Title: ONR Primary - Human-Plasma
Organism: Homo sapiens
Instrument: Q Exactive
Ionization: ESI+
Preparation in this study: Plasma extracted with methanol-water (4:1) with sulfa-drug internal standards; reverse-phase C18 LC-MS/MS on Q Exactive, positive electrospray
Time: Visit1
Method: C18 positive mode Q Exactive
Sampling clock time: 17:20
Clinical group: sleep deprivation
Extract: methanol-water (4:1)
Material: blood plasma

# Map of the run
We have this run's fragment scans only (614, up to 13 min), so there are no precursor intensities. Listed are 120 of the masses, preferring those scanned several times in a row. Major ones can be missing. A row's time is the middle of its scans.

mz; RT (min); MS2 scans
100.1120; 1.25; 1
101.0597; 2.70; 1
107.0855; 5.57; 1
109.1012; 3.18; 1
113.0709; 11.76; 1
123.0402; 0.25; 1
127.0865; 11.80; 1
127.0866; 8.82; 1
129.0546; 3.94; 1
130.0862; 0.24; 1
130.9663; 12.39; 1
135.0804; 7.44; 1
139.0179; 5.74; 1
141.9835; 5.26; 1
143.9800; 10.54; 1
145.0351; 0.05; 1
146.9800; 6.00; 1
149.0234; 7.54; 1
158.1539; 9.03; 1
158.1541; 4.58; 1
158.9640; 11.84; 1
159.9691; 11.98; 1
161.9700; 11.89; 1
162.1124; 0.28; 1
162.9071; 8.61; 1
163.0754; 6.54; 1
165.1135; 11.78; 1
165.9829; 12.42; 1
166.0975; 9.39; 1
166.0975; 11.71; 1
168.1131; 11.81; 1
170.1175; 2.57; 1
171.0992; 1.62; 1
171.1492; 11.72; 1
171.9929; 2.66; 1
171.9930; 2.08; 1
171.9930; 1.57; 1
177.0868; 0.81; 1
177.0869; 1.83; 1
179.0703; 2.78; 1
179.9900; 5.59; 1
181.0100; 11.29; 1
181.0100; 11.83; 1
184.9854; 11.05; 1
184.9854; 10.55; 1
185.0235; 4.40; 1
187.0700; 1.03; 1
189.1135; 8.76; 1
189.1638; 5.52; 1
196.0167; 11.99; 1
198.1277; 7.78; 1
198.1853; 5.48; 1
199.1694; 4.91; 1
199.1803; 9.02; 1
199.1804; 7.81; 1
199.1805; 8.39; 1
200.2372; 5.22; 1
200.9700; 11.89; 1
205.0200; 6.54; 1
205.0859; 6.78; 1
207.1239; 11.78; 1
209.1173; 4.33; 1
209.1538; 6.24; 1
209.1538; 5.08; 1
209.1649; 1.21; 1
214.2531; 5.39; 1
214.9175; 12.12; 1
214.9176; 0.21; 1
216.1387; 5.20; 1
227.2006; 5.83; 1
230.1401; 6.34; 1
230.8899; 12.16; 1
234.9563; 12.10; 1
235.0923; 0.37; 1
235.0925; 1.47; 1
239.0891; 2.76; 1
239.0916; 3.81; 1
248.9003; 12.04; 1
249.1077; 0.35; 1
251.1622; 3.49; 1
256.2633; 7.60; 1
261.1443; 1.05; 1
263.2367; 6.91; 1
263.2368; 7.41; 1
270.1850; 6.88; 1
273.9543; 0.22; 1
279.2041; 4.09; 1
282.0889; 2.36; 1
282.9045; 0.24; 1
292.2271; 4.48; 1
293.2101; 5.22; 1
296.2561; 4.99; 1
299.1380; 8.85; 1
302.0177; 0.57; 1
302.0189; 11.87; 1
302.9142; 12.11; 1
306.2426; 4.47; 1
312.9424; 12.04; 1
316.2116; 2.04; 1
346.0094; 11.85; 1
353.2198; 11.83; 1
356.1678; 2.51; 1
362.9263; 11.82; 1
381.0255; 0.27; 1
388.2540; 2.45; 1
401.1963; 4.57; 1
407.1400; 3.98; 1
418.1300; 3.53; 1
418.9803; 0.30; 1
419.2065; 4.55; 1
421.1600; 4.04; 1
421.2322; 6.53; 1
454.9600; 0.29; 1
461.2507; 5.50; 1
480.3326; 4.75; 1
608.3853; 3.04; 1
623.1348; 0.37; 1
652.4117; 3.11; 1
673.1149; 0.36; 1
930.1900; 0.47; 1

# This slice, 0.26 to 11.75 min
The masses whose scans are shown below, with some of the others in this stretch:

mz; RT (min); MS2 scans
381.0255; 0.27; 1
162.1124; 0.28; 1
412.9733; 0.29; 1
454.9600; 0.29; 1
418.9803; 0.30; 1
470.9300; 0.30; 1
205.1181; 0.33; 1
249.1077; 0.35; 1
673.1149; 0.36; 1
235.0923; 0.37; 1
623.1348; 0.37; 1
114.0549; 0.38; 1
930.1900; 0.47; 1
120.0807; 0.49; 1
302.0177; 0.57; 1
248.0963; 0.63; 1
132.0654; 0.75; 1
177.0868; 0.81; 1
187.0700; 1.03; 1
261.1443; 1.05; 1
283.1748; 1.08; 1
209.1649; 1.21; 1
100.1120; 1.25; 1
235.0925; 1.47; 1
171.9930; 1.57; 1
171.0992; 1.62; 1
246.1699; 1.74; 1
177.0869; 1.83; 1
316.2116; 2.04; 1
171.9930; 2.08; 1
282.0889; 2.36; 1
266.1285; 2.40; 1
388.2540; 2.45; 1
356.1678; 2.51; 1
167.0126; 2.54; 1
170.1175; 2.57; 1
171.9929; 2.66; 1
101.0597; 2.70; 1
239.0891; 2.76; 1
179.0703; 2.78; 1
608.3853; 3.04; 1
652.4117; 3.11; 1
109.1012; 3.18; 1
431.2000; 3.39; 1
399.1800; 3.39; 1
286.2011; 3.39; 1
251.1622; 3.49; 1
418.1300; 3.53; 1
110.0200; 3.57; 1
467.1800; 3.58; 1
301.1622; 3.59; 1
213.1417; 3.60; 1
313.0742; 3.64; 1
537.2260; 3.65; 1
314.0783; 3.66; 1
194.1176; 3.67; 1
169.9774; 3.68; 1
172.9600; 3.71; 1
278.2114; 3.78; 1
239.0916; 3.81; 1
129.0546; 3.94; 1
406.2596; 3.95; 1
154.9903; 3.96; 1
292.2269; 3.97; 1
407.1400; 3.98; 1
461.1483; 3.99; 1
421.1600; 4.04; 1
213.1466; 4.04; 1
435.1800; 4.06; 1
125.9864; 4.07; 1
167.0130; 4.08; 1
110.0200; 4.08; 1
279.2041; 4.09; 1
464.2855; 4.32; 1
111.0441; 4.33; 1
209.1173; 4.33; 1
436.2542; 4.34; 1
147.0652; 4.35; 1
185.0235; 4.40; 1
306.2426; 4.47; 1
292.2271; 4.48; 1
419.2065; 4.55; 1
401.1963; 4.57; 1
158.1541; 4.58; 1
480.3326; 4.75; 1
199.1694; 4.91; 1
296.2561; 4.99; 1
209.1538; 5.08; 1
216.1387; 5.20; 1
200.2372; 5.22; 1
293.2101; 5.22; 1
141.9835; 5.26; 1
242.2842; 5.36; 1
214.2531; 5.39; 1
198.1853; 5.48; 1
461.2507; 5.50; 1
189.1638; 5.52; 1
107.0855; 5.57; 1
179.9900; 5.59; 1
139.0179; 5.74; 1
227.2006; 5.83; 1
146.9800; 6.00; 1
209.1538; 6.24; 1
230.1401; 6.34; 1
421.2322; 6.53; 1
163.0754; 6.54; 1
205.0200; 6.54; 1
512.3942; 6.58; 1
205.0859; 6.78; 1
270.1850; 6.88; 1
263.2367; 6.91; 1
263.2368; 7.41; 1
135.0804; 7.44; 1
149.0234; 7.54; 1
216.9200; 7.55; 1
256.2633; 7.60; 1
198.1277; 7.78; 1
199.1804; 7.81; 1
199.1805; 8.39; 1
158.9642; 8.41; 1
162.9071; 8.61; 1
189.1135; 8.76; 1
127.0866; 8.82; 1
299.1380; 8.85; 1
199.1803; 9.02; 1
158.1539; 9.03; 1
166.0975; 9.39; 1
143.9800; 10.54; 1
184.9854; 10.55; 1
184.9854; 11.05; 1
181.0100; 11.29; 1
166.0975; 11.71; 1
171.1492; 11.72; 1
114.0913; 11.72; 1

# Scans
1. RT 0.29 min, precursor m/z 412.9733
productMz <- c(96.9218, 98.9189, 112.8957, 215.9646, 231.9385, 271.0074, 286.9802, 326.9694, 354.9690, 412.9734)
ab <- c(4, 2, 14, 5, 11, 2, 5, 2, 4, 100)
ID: Likely inorganic or metal-containing ion. (p = 0.80)

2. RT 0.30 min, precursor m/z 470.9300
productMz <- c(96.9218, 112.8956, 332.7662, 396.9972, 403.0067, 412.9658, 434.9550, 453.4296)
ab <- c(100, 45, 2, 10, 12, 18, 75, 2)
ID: Likely inorganic or metal-containing ion. (p = 0.80)

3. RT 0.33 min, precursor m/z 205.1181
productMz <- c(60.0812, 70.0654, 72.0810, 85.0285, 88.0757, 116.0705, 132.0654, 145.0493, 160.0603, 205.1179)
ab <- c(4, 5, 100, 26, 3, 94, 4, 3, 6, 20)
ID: Best ion formula, uncertain: C8H17N2O4+. (p = 0.71). Class: Carboxylic acids and derivatives.
Peaks:
- 205.1179 C8H17N2O4+ precursor
- 160.0603 C6H10NO4+ loss of C2H7N
- 116.0705 C5H10NO2+ loss of C3H7NO2
- 85.0285 C4H5O2+
- 72.0810 C4H10N+
- 70.0654 C4H8N+
- 60.0812 C3H10N+

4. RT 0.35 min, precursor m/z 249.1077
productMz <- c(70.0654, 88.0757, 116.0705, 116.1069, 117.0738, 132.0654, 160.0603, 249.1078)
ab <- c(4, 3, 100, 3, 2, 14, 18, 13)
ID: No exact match. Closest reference: EDTA, O=C(O)CN(CCN(CC(=O)O)CC(=O)O)CC(=O)O ([M+H]+ 293.0979), shifted by -43.9898 (-CO2). That gives C9H16N2O6 ([M+H]+). Treat the relationship as a lead only.
Peaks:
- 249.1078 C9H17N2O6+ precursor
- 160.0603 C6H10NO4+ loss of C3H7NO2
- 132.0654 C5H10NO3+
- 116.0705 C5H10NO2+
- 88.0757 C4H10NO+
- 70.0654 C4H8N+

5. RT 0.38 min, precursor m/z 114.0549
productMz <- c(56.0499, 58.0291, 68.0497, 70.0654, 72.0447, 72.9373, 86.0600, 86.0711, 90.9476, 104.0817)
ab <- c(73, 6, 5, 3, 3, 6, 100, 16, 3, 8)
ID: The ion is C5H8NO2+. (p = 1.00).
Peaks:
- 86.0600 C4H8NO+ loss of CO
- 68.0497 C4H6N+ loss of CH2O2
- 58.0291 C2H4NO+ loss of C3H4O
- 56.0499 C3H6N+ loss of C2H2O2

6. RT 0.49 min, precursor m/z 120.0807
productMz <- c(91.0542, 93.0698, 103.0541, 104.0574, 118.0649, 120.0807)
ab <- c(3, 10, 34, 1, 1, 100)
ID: The ion is C8H10N+. (p = 1.00).
Peaks:
- 120.0807 C8H10N+ precursor
- 103.0541 C8H7+ loss of NH3
- 93.0698 C7H9+ loss of HCN
- 91.0542 C7H7+ loss of CH3N

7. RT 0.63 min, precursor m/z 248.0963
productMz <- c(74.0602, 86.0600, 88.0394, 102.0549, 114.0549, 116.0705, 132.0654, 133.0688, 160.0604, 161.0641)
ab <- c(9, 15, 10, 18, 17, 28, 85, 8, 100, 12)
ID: Best ion formula, uncertain: C9H15N2O6+. What was isolated is the M+1 isotope of that ion. (p = 0.72)

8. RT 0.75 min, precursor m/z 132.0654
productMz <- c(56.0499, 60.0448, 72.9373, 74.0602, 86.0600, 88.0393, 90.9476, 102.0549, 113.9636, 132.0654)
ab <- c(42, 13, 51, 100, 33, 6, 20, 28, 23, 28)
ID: The ion is C5H10NO3+. (p = 0.98).
Peaks:
- 132.0654 C5H10NO3+ precursor
- 102.0549 C4H8NO2+ loss of CH2O
- 88.0393 C3H6NO2+ loss of C2H4O
- 86.0600 C4H8NO+ loss of CH2O2
- 74.0602 C3H8NO+ loss of C2H2O2
- 60.0448 C2H6NO+ loss of C3H4O2
- 56.0499 C3H6N+ loss of C2H4O3

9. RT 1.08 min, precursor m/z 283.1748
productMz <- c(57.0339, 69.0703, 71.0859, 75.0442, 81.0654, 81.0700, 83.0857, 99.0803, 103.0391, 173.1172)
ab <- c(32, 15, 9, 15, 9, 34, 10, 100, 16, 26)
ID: Ion C12H27O7+, likely [M+H]+ of C12H26O7; structure open. (p = 0.95).
Peaks:
- 173.1172 C9H17O3+
- 103.0391 C4H7O3+
- 99.0803 C6H11O+
- 83.0857 C6H11+
- 81.0700 C6H9+
- 75.0442 C3H7O2+
- 71.0859 C5H11+
- 69.0703 C5H9+
- 57.0339 C3H5O+
Structure candidates for C12H26O7 [M+H]+, most likely first:
- CCC(CO)(COCC(O)CO)COCC(O)CO 47%
- CCC(CO)(COC(CO)CO)COC(CO)CO (in silico) 4%
- other 49%

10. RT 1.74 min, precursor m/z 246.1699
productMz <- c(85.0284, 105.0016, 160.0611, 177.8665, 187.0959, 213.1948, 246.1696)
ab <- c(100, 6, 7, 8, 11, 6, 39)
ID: Best ion formula, uncertain: C12H24NO4+. (p = 0.89).
Peaks:
- 246.1696 C12H24NO4+ precursor
- 187.0959 C9H15O4+ loss of C3H9N
- 160.0611 C6H10NO4+ loss of C6H14
- 85.0284 C4H5O2+

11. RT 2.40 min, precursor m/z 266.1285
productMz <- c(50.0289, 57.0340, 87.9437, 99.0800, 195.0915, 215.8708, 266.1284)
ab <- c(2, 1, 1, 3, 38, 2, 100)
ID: Ion C16H16N3O+, likely [M+H]+ of C16H15N3O; structure open. (p = 0.80).
Peaks:
- 266.1284 C16H16N3O+ precursor
- 195.0915 C13H11N2+ loss of C3H5NO
- 99.0800 C6H11O+

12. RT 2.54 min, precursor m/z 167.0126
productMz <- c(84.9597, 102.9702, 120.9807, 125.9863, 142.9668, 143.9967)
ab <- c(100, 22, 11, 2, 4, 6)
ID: Likely calcium adduct ion: CaC5H7N2O2+. (p = 0.89)

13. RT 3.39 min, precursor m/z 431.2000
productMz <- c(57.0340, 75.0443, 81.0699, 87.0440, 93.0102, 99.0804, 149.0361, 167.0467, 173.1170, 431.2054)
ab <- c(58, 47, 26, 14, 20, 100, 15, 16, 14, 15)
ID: Small ions: 173.1170 C9H17O3+, 99.0804 C6H11O+, 87.0440 C4H7O2+, 81.0699 C6H9+, 75.0443 C3H7O2+, 57.0340 C3H5O+.

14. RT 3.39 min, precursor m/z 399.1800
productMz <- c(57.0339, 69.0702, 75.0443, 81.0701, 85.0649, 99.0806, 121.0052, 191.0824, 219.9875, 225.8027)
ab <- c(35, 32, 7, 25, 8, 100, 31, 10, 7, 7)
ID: Small ions: 99.0806 C6H11O+, 85.0649 C5H9O+, 81.0701 C6H9+, 75.0443 C3H7O2+, 69.0702 C5H9+, 57.0339 C3H5O+.

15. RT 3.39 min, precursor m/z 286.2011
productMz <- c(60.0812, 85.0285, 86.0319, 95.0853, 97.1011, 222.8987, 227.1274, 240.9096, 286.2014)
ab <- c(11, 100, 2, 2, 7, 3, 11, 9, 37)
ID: [M+H]+ of CAR 8:1, C15H27NO4 (rule-based lipid annotation). The chain is known only by its carbons and double bonds.
Peaks:
- 286.2014 C15H28NO4+ precursor
- 227.1274 C12H19O4+ loss of C3H9N
- 97.1011 C7H13+
- 85.0285 C4H5O2+
- 60.0812 C3H10N+

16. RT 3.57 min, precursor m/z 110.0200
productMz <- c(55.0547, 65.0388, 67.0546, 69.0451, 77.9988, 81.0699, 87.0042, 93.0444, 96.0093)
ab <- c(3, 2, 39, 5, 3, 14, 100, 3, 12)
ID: Likely inorganic or metal-containing ion. A better scan would help confirm this. (p = 0.90)

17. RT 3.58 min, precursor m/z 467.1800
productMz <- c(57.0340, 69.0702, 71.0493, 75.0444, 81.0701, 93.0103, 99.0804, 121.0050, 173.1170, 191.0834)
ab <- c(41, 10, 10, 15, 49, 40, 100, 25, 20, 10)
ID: Tentative formulas, best first: C21H33NaO8P+, score 0.78. Top candidate: [M+Na]+ of C21H33O8P. Assuming C21H33NaO8P+: assigned product ions: 173.1170 C9H17O3+, 99.0804 C6H11O+, 81.0701 C6H9+, 75.0444 C3H7O2+, 71.0493 C4H7O+, 69.0702 C5H9+, 57.0340 C3H5O+.

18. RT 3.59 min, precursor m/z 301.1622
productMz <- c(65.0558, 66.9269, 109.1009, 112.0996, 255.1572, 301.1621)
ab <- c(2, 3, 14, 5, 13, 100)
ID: Best ion formula, uncertain: C13H26NaO6+. (p = 0.50).
Peaks:
- 301.1621 C13H26NaO6+ precursor
- 255.1572 C12H24NaO4+ loss of CH2O2
- 109.1009 C8H13+

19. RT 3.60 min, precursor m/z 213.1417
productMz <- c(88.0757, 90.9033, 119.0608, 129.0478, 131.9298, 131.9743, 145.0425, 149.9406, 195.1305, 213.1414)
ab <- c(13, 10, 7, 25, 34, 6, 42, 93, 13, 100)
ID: Losses from the precursor: H2O to 195.1305.

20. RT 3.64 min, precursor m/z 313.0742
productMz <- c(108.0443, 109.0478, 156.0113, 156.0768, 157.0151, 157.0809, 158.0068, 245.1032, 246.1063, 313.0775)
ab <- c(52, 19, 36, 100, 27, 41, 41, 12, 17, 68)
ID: Small ions: 156.0768 C6H10N3O2+, 108.0443 C6H6NO+.

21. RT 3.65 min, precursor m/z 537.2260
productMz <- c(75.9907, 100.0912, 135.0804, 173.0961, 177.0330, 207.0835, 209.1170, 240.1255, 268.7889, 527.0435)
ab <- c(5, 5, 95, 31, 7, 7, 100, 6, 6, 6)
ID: Ion C26H37N2O8S+, likely [M+H]+ of C26H36N2O8S; structure open. (p = 0.83).
Peaks:
- 209.1170 C12H17O3+
- 207.0835 C12H15OS+
- 173.0961 C12H13O+
- 135.0804 C9H11O+
Structure candidates for C26H36N2O8S [M+H]+, most likely first:
- CC(C)(c1ccc(OCC(O)CO)cc1)c1ccc(OCC(O)CSCC(N)C(=O)NCC(=O)O)cc1 (in silico) 16%
- other 84%

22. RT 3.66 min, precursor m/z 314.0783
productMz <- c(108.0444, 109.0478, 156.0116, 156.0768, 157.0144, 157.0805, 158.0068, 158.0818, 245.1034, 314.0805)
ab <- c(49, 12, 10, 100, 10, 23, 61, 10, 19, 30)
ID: Small ions: 156.0768 C6H10N3O2+, 108.0444 C6H6NO+.

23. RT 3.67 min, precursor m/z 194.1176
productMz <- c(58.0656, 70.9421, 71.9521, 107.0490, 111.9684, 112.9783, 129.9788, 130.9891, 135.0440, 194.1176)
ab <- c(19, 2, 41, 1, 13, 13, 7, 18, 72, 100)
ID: Ion C11H16NO2+, likely [M]+ of C11H16NO2; structure open.

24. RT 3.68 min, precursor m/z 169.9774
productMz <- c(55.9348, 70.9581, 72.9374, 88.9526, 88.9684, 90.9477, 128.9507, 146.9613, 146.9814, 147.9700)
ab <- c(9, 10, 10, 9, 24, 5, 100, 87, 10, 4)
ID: Likely inorganic or metal-containing ion. (p = 0.80)

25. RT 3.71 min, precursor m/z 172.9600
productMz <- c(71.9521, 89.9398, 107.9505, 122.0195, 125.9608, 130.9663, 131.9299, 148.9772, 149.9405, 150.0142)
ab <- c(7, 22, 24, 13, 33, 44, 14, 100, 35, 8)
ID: Likely inorganic or metal-containing ion. (p = 0.80)

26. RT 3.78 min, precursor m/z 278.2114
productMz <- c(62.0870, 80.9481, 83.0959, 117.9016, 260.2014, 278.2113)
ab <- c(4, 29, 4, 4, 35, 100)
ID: Ion C17H28NO2+, likely [M+H]+ of C17H27NO2; structure open.

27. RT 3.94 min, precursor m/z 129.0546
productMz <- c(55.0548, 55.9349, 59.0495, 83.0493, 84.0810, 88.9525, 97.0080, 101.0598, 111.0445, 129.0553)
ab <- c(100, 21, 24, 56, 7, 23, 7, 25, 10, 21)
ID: The ion is C6H9O3+. (p = 1.00). Class: Lactones. Possibly formed in the source.
Peaks:
- 129.0553 C6H9O3+ precursor
- 111.0445 C6H7O2+ loss of H2O
- 101.0598 C5H9O2+ loss of CO
- 83.0493 C5H7O+ loss of CH2O2
- 59.0495 C3H7O+ loss of C3H2O2
- 55.0548 C4H7+ loss of C2H2O3

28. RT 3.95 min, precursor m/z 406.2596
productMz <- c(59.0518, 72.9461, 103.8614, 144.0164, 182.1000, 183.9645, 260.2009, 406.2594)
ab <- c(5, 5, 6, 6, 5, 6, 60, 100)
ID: Best ion formula, uncertain: C23H36NO5+. A better scan would help confirm this. (p = 0.73).
Peaks:
- 406.2594 C23H36NO5+ precursor
- 260.2009 C17H26NO+

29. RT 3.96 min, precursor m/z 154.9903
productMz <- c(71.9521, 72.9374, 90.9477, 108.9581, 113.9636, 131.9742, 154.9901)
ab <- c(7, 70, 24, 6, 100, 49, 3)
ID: Likely inorganic or metal-containing ion. (p = 0.80)

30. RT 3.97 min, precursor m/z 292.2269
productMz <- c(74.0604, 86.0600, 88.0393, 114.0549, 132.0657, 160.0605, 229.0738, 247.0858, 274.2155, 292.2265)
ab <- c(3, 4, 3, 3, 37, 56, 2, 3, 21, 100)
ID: Best ion formula, uncertain: C18H30NO2+.

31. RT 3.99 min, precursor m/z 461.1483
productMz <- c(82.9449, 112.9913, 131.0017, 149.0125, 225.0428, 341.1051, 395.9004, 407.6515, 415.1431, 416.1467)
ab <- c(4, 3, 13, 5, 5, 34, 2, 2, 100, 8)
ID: Tentative formulas, best first: C21H25N4O6S+, score 0.30. Losses from the precursor: CH2O2 to 415.1431.

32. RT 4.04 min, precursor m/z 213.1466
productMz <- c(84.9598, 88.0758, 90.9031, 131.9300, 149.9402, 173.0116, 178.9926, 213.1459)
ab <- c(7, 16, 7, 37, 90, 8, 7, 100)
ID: Likely inorganic or metal-containing ion. (p = 0.80)

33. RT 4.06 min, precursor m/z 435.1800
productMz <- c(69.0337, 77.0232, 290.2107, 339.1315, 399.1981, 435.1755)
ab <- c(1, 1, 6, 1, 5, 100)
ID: Small ions: 77.0232 C2H5O3+, 69.0337 C4H5O+.

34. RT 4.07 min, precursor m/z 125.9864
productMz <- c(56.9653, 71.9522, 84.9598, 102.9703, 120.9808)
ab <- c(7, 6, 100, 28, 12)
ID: Likely calcium adduct ion: CaC3H4NO2+. (p = 0.65)

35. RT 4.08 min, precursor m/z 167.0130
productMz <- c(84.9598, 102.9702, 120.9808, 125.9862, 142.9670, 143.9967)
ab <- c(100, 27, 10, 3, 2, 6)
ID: Likely inorganic or metal-containing ion. (p = 0.80)

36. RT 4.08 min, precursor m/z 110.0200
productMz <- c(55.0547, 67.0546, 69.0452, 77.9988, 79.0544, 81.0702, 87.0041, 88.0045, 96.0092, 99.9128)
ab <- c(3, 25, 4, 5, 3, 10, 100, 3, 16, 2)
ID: Unassigned.

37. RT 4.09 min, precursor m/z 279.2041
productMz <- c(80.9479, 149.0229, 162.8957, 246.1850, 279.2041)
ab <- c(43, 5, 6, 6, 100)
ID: Best ion formula, uncertain: C14H28N2NaO2+. Another ion of the same compound would help confirm this.

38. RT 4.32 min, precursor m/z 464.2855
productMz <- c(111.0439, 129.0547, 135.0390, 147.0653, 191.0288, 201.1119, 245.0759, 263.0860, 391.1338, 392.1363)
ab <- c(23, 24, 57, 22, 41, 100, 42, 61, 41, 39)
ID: Small ions: 147.0653 C6H11O4+, 129.0547 C6H9O3+, 111.0439 C6H7O2+.

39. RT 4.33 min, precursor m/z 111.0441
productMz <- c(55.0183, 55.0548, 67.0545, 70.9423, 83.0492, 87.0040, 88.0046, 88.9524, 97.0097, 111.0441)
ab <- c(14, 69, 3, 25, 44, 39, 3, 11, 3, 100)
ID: The ion is C6H7O2+. Possibly formed in the source. (p = 1.00).
Peaks:
- 111.0441 C6H7O2+ precursor
- 83.0492 C5H7O+ loss of CO
- 67.0545 C5H7+ loss of CO2
- 55.0548 C4H7+ loss of C2O2
- 55.0183 C3H3O+ loss of C3H4O

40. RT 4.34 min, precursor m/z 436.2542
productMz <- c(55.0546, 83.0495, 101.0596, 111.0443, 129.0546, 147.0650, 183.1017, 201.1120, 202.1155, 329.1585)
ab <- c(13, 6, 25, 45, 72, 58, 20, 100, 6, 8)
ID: [M+NH4]+ of C20H34O9, probably (AA-BD)2 linear, O=C(O)CCCCC(=O)OCCCCOC(=O)CCCCC(=O)OCCCCO. (p = 0.82). Class: Hydroxy acids and derivatives.
Peaks:
- 201.1120 C10H17O4+
- 183.1017 C10H15O3+
- 147.0650 C6H11O4+ (*OC(=O)CCCCC(=O)O)
- 129.0546 C6H9O3+
- 111.0443 C6H7O2+
- 101.0596 C5H9O2+ (*CCCCC(=O)O)
- 83.0495 C5H7O+
- 55.0546 C4H7+
Structure candidates for C20H34O9 [M+NH4]+, most likely first:
- (AA-BD)2 linear, O=C(O)CCCCC(=O)OCCCCOC(=O)CCCCC(=O)OCCCCO 82%
- other 18%

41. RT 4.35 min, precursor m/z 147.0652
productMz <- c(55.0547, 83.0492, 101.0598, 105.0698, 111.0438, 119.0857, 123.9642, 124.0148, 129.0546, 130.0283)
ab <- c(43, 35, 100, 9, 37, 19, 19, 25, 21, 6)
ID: Formula C6H10O4, ion [M+H]+. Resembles adipic acid (O=C(O)CCCCC(=O)O) but not peak for peak; possibly an isomer. Belongs to Lipids and lipid-like molecules / Fatty Acyls.
Peaks:
- 129.0546 C6H9O3+ loss of H2O
- 111.0438 C6H7O2+ loss of 2 H2O
- 101.0598 C5H9O2+ loss of CH2O2
- 83.0492 C5H7O+ loss of CH2O2 + H2O
- 55.0547 C4H7+ loss of C2H4O4

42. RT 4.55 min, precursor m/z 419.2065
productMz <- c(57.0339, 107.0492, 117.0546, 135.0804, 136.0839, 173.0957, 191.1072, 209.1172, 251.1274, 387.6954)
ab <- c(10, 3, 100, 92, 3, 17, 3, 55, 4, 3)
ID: Ion C23H31O7+, likely [M+H]+ of C23H30O7; structure open. (p = 1.00). Class: Benzene and substituted derivatives.
Peaks:
- 209.1172 C12H17O3+
- 173.0957 C12H13O+
- 135.0804 C9H11O+
- 117.0546 C5H9O3+
- 57.0339 C3H5O+
Structure candidates for C23H30O7 [M+H]+, most likely first:
- CC(=O)OCC(O)COc1ccc(C(C)(C)c2ccc(OCC(O)CO)cc2)cc1 (in silico) 14%
- CC(=O)OC(CO)COc1ccc(C(C)(C)c2ccc(OCC(O)CO)cc2)cc1 (in silico) 5%
- other 81%

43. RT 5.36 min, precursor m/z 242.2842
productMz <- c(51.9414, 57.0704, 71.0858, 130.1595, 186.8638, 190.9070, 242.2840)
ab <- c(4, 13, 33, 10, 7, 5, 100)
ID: The ion is C16H36N+. (p = 1.00). Class: Organonitrogen compounds.
Peaks:
- 242.2840 C16H36N+ precursor
- 130.1595 C8H20N+
- 71.0858 C5H11+
- 57.0704 C4H9+

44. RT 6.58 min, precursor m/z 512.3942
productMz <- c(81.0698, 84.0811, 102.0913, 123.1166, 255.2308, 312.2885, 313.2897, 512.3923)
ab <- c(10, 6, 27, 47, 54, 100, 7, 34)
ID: Best ion formula, uncertain: C29H54NO6+. (p = 0.77).
Peaks:
- 512.3923 C29H54NO6+ precursor
- 312.2885 C19H38NO2+
- 255.2308 C16H31O2+
- 123.1166 C9H15+
- 102.0913 C5H12NO+
- 84.0811 C5H10N+
- 81.0698 C6H9+

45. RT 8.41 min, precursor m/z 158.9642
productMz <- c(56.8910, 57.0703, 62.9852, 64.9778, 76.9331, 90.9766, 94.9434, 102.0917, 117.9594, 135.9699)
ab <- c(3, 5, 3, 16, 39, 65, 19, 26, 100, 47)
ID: Likely salt cluster ion. (p = 0.80)

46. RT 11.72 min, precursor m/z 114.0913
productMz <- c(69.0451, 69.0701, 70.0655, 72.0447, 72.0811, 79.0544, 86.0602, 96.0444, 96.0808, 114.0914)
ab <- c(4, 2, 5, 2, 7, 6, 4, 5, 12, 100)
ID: The ion is C6H12NO+. (p = 1.00).
Peaks:
- 114.0914 C6H12NO+ precursor
- 96.0808 C6H10N+ loss of H2O
- 86.0602 C4H8NO+ loss of C2H4
- 79.0544 C6H7+ loss of H2O + NH3
- 72.0811 C4H10N+ loss of C2H2O
- 72.0447 C3H6NO+ loss of C3H6
- 70.0655 C4H8N+ loss of C2H4O
- 69.0701 C5H9+ loss of CH3NO

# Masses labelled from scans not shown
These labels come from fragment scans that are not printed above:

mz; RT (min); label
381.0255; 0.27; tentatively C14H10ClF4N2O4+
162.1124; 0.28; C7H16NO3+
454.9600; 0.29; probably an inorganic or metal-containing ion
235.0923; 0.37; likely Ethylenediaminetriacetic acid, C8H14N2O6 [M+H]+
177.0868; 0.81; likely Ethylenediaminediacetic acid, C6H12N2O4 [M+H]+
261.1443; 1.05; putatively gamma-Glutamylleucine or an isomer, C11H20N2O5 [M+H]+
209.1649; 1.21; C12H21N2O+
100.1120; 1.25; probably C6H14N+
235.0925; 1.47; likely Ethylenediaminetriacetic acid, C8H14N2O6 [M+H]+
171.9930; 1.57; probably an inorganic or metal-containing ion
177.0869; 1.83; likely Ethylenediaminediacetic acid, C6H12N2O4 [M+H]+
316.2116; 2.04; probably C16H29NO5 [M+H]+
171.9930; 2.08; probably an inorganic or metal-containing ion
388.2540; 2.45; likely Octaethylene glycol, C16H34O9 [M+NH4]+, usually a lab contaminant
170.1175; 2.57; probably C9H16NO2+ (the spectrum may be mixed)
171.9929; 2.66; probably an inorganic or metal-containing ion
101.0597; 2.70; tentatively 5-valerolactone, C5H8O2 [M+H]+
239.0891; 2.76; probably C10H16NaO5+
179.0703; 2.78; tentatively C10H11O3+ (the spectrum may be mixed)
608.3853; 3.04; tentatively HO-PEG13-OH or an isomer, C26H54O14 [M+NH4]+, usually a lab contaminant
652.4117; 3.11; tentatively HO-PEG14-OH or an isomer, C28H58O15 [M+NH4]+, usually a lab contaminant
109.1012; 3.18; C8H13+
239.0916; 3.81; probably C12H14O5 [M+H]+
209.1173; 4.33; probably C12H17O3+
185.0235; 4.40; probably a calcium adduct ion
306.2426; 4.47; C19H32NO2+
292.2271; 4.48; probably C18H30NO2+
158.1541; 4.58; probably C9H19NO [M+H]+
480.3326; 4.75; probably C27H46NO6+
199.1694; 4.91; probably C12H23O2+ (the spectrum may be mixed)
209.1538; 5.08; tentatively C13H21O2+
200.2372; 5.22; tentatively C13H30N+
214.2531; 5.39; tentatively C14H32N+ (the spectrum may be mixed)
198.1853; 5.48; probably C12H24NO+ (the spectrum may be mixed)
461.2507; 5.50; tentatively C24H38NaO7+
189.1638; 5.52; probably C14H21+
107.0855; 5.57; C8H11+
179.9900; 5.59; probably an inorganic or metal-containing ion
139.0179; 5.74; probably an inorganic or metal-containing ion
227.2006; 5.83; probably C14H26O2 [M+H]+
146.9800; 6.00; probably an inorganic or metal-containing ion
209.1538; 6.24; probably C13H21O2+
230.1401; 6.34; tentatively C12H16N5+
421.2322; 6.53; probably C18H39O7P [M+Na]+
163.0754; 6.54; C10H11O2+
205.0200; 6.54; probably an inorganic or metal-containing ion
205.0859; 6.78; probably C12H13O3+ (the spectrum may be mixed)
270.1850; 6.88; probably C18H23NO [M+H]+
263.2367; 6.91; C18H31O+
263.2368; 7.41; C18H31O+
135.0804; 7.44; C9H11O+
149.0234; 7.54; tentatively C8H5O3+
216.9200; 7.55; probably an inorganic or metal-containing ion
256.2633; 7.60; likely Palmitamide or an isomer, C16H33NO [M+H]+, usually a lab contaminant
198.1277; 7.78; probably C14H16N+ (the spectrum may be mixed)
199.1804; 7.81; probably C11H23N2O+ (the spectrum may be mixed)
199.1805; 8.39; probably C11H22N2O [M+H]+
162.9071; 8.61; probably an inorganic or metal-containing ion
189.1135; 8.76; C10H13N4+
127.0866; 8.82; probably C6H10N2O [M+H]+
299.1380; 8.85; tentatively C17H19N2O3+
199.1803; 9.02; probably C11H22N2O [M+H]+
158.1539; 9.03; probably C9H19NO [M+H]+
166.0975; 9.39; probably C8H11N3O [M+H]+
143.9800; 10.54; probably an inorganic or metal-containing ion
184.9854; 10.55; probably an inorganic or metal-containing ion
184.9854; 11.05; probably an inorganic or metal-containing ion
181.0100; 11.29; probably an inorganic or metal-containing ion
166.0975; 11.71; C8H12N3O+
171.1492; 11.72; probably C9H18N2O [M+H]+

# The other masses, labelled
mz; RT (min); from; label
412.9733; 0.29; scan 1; probably an inorganic or metal-containing ion
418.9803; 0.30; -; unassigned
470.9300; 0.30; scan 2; probably an inorganic or metal-containing ion
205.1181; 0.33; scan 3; tentatively C8H17N2O4+
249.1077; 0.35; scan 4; probably C9H16N2O6 [M+H]+
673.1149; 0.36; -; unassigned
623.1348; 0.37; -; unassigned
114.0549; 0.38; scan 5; C5H8NO2+
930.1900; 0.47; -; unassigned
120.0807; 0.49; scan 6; C8H10N+
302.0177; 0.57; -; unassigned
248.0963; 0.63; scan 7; perhaps an isotope peak of C9H15N2O6+
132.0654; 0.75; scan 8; C5H10NO3+
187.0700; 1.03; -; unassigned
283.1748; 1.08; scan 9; probably C12H26O7 [M+H]+
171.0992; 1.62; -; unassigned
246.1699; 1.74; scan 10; tentatively C12H24NO4+
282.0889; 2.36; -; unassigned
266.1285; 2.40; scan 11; probably C16H15N3O [M+H]+
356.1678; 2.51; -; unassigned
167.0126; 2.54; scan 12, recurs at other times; probably a calcium adduct ion (perhaps background, or a peak's tail)
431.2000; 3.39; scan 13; unassigned
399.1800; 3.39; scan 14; unassigned
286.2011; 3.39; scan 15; CAR 8:1, C15H27NO4 [M+H]+
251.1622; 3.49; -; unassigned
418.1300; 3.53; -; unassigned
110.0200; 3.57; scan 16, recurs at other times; probably an inorganic or metal-containing ion (perhaps background, or a peak's tail)
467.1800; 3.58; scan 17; unassigned
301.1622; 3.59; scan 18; tentatively C13H26NaO6+
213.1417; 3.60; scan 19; unassigned
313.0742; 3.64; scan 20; unassigned
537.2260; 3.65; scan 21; probably C26H36N2O8S [M+H]+
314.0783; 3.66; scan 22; unassigned
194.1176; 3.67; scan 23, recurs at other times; probably C11H16NO2 [M]+ (perhaps background, or a peak's tail)
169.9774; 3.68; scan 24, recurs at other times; probably an inorganic or metal-containing ion (perhaps background, or a peak's tail)
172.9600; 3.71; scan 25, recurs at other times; probably an inorganic or metal-containing ion (perhaps background, or a peak's tail)
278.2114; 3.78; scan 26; probably C17H27NO2 [M+H]+
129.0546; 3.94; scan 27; C6H9O3+
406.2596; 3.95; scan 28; tentatively C23H36NO5+
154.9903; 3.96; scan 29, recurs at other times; probably an inorganic or metal-containing ion (perhaps background, or a peak's tail)
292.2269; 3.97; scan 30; tentatively C18H30NO2+
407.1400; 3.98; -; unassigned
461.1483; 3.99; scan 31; unassigned
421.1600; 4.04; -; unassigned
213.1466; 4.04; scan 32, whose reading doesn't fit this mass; unassigned
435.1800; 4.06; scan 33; unassigned
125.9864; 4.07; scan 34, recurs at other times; probably a calcium adduct ion (perhaps background, or a peak's tail)
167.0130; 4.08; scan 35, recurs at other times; probably an inorganic or metal-containing ion (perhaps background, or a peak's tail)
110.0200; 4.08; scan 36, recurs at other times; unassigned (perhaps background, or a peak's tail)
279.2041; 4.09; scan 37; tentatively C14H28N2NaO2+
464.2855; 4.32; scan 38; unassigned
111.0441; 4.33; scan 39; C6H7O2+
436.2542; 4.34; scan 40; likely (AA-BD)2 linear, C20H34O9 [M+NH4]+, usually a lab contaminant
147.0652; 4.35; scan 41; tentatively adipic acid or an isomer, C6H10O4 [M+H]+
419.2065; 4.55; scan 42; probably C23H30O7 [M+H]+
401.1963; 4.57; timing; probably [M+H-H2O]+ of the molecule that gives 419.2065 (C23H30O7)
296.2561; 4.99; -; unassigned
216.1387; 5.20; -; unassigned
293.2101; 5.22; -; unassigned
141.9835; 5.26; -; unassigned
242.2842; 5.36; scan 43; C16H36N+
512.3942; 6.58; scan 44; tentatively C29H54NO6+
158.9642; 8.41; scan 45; probably a salt cluster ion
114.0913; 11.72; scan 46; C6H12NO+

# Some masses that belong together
- At 4.55 min, 2 masses probably come from one molecule, C23H30O7: 419.2065 [M+H]+ and 401.1963 [M+H-H2O]+.